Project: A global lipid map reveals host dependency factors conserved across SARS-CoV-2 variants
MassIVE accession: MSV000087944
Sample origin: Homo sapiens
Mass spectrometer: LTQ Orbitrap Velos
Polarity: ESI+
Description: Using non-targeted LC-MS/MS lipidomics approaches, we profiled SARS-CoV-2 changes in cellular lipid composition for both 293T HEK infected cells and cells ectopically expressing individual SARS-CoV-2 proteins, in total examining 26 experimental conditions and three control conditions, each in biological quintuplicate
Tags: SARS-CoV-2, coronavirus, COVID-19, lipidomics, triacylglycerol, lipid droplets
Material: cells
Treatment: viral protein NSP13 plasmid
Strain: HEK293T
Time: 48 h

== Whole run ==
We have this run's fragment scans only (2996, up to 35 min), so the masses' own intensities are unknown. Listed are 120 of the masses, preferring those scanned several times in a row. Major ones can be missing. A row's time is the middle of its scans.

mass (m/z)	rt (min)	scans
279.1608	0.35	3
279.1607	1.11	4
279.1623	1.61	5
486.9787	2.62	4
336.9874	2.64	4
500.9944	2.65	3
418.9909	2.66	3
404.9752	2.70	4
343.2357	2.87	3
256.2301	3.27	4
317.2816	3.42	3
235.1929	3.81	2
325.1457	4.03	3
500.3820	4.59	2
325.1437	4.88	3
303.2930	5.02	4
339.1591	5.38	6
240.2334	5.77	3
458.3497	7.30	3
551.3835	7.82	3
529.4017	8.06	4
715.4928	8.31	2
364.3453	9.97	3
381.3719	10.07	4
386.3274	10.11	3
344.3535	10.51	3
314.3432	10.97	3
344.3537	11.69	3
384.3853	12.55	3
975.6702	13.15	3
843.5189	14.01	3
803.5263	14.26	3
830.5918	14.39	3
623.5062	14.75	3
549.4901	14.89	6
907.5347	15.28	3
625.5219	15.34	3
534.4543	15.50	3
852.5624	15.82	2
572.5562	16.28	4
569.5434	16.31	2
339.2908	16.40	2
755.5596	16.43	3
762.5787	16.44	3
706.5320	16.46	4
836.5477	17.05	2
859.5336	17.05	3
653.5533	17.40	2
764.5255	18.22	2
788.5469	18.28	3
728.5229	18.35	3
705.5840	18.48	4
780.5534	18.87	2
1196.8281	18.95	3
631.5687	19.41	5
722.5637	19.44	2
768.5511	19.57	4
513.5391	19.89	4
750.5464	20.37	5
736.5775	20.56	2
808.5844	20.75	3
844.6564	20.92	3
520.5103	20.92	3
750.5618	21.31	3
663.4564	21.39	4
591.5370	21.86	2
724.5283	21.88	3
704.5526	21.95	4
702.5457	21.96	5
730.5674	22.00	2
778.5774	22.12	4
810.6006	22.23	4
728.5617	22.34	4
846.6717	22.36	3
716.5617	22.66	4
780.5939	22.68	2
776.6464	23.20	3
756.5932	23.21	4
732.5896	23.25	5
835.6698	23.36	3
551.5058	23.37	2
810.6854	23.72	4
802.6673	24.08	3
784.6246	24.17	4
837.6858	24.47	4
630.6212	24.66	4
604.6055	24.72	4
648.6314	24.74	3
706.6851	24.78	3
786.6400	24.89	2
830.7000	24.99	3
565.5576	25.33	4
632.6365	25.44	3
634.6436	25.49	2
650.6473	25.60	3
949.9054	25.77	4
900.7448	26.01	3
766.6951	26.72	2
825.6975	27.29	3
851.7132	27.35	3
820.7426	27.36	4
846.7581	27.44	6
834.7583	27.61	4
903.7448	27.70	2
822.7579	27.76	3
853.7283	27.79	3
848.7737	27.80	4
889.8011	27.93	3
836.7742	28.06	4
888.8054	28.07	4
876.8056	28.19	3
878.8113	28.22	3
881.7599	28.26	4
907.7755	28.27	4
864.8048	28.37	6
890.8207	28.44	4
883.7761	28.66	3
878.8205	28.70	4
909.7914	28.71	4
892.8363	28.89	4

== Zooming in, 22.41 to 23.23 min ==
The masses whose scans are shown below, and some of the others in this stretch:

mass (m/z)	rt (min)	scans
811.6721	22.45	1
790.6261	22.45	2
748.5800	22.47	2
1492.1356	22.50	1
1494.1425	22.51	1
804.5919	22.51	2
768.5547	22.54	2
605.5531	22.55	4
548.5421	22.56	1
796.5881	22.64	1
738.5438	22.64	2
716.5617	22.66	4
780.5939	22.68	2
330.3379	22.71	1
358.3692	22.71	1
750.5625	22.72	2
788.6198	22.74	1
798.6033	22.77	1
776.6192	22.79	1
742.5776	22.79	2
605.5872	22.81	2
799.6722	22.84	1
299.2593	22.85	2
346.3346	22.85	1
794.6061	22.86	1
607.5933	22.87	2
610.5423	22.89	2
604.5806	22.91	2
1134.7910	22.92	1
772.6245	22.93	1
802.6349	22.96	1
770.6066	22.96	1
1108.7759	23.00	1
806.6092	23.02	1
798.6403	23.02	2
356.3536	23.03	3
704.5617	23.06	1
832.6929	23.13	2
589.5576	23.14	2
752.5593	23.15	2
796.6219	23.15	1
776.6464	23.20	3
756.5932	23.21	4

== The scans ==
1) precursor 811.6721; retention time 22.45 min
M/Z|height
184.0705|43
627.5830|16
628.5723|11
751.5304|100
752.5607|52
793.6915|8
Ion formula probably C47H92N2O6P+. Some main peaks are unassigned, so the spectrum may be mixed.

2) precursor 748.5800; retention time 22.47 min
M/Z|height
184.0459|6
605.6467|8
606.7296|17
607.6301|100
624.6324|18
Ion formula probably C41H81NO8P+. The selected precursor is its M+2 isotope peak.

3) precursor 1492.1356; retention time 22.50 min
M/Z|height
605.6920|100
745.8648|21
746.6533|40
Ion formula probably C82H161N2O16P2+. This ion alone may not settle the call. Some main peaks are unassigned, so the spectrum may be mixed.

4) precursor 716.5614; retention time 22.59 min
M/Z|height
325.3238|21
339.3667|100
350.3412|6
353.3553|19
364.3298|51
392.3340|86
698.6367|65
Ion formula probably C40H79NO7P+. This scan alone may not settle the call. Some main peaks are unassigned, so the spectrum may be mixed.

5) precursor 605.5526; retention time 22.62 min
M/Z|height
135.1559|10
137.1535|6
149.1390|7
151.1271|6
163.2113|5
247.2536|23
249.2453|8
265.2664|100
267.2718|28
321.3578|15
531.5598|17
Ion formula probably C39H73O4+. This scan alone may not settle the call. Some main peaks are unassigned, so the spectrum may be mixed.

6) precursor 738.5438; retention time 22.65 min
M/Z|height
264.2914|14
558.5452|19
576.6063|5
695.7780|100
Ion formula C40H78NNaO7P+; adduct and structure open. This scan alone may not settle the call. Some main peaks are unassigned, so the spectrum may be mixed.

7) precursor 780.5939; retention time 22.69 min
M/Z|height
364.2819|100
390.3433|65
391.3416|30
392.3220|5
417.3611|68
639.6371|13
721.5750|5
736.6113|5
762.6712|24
Ion formula probably C45H83NO7P+.

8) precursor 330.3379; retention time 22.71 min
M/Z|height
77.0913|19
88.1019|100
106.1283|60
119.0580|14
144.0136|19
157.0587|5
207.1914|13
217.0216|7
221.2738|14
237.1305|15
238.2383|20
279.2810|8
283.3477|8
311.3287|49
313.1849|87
Ion formula probably C20H44NO2+. Some main peaks are unassigned, so the spectrum may be mixed.

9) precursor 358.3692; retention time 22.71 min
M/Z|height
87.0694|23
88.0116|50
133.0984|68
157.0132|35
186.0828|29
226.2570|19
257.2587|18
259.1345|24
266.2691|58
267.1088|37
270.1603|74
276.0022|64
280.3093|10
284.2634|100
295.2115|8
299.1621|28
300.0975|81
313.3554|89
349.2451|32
Ion formula probably C22H48NO2+. Some main peaks are unassigned, so the spectrum may be mixed.

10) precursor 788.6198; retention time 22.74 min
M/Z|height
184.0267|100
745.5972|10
Ion formula probably C44H87NO8P+.

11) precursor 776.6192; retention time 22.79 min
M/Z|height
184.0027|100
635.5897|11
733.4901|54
Ion formula probably C43H87NO8P+. This scan alone may not settle the call.

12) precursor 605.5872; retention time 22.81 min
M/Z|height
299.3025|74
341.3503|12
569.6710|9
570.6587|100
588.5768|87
Reads as inorganic or metal-containing ion.

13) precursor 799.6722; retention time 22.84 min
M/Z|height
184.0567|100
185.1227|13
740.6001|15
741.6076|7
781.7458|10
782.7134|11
Ion formula probably C46H92N2O6P+. This scan alone may not settle the call. Some main peaks are unassigned, so the spectrum may be mixed.

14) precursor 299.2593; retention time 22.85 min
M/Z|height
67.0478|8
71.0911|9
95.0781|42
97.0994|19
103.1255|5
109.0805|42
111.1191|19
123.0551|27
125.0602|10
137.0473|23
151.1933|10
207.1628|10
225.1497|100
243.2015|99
Ion formula C18H35O3+; adduct and structure open. This scan alone may not settle the call. Some main peaks are unassigned, so the spectrum may be mixed.

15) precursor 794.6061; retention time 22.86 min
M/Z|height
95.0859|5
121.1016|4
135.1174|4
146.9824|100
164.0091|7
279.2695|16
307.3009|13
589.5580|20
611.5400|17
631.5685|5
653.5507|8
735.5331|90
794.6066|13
Tentatively the lipid PC O-36:2 (C44H86NO7P, [M+Na]+).
Assigned peaks: 794.6066 = C44H86NNaO7P+ (precursor); 735.5331 = C41H77NaO7P+ (C3H9N lost); 611.5400 = C39H72NaO3+ (C5H14NO4P lost); 589.5580 = C39H73O3+; 307.3009 = C21H39O+; 279.2695 = C19H35O+; 164.0091 = C2H8NNaO4P+; 146.9824 = C2H5NaO4P+; 135.1174 = C10H15+; 121.1016 = C9H13+; 95.0859 = C7H11+

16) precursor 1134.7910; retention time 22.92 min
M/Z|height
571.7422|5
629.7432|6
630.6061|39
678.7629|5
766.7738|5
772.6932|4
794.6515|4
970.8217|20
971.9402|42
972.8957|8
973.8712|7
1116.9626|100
Ion formula probably C60H112NO18+. This scan alone may not settle the call.

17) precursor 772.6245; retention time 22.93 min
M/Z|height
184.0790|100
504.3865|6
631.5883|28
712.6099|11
Elutes with scan 15, and together they fit one molecule, C44H86NO7P, as [M+Na]+ there and [M+H]+ here. So this ion is probably C44H87NO7P+.

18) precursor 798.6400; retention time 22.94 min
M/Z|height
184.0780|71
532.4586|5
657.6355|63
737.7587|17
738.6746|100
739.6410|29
Ion formula probably C46H89NO7P+. Some main peaks are unassigned, so the spectrum may be mixed.

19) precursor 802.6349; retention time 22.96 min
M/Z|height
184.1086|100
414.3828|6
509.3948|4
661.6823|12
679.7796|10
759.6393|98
Ion formula probably C45H89NO8P+. This scan alone may not settle the call. Some main peaks are unassigned, so the spectrum may be mixed.

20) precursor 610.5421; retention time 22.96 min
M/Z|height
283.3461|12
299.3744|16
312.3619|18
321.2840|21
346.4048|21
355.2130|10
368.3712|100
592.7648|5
Ion formula C37H72NO5+; adduct and structure open. This scan alone may not settle the call.

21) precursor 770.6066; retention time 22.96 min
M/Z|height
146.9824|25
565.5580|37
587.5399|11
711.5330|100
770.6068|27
C42H86NNaO7P+; most likely C42H86NO7P as [M+Na]+. No structure assigned. Likely class: Glycerophospholipids.
Assigned peaks: 770.6068 = C42H86NNaO7P+ (precursor); 711.5330 = C39H77NaO7P+ (C3H9N lost); 587.5399 = C37H72NaO3+ (C5H14NO4P lost); 565.5580 = C37H73O3+; 146.9824 = C2H5NaO4P+

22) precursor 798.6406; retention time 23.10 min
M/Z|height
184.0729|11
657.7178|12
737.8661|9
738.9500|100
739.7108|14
Ion formula probably C46H89NO7P+. Some main peaks are unassigned, so the spectrum may be mixed.

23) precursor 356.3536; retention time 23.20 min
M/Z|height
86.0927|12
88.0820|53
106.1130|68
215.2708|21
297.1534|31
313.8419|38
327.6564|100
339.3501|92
Ion formula probably C22H46NO2+. Some main peaks are unassigned, so the spectrum may be mixed.

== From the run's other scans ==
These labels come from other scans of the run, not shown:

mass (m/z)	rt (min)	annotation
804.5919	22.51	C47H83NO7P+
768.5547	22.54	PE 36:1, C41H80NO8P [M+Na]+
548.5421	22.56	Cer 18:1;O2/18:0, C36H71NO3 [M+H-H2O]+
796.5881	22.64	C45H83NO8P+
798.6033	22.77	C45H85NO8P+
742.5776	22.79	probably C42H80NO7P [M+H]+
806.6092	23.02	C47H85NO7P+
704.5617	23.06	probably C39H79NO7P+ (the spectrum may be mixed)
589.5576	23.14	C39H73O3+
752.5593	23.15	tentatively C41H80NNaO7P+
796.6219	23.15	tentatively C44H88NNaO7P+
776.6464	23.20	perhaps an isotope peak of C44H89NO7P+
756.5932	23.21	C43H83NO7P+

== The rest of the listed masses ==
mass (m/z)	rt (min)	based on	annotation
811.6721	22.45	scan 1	tentatively C47H92N2O6P+ (the spectrum may be mixed)
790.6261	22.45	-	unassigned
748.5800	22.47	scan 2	perhaps an isotope peak of C41H81NO8P+
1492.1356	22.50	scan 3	tentatively C82H161N2O16P2+ (the spectrum may be mixed)
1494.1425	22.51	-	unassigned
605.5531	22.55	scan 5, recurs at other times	tentatively C39H73O4+ (the spectrum may be mixed) (perhaps background, or a peak's tail)
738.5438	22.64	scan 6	probably C40H78NNaO7P+ (the spectrum may be mixed)
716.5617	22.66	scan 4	tentatively C40H79NO7P+ (the spectrum may be mixed)
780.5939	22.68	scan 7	tentatively C45H83NO7P+
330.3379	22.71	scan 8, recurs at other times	tentatively C20H44NO2+ (the spectrum may be mixed) (perhaps background, or a peak's tail)
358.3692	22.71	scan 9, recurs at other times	tentatively C22H48NO2+ (the spectrum may be mixed) (perhaps background, or a peak's tail)
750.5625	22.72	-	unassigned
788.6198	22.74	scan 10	tentatively C44H87NO8P+
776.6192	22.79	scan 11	tentatively C43H87NO8P+
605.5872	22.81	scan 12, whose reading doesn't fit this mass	unassigned
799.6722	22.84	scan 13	tentatively C46H92N2O6P+ (the spectrum may be mixed)
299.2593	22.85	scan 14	probably C18H35O3+ (the spectrum may be mixed)
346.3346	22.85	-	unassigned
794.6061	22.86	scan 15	tentatively PC O-36:2, C44H86NO7P [M+Na]+
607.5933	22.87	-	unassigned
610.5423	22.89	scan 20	probably C37H72NO5+
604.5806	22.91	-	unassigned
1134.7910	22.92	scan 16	tentatively C60H112NO18+
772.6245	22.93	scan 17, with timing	probably [M+H]+ of the molecule that gives 794.6061 (tentatively PC O-36:2)
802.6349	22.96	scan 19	tentatively C45H89NO8P+ (the spectrum may be mixed)
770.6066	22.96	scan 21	probably C42H86NO7P [M+Na]+
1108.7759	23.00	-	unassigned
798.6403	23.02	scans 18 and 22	tentatively C46H89NO7P+ (the spectrum may be mixed)
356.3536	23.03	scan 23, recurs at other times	tentatively C22H46NO2+ (the spectrum may be mixed) (perhaps background, or a peak's tail)
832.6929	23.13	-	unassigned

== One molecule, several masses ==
- At 22.86 min, 2 masses probably come from one molecule, tentatively PC O-36:2 (C44H86NO7P): 794.6061 [M+Na]+ and 772.6245 [M+H]+.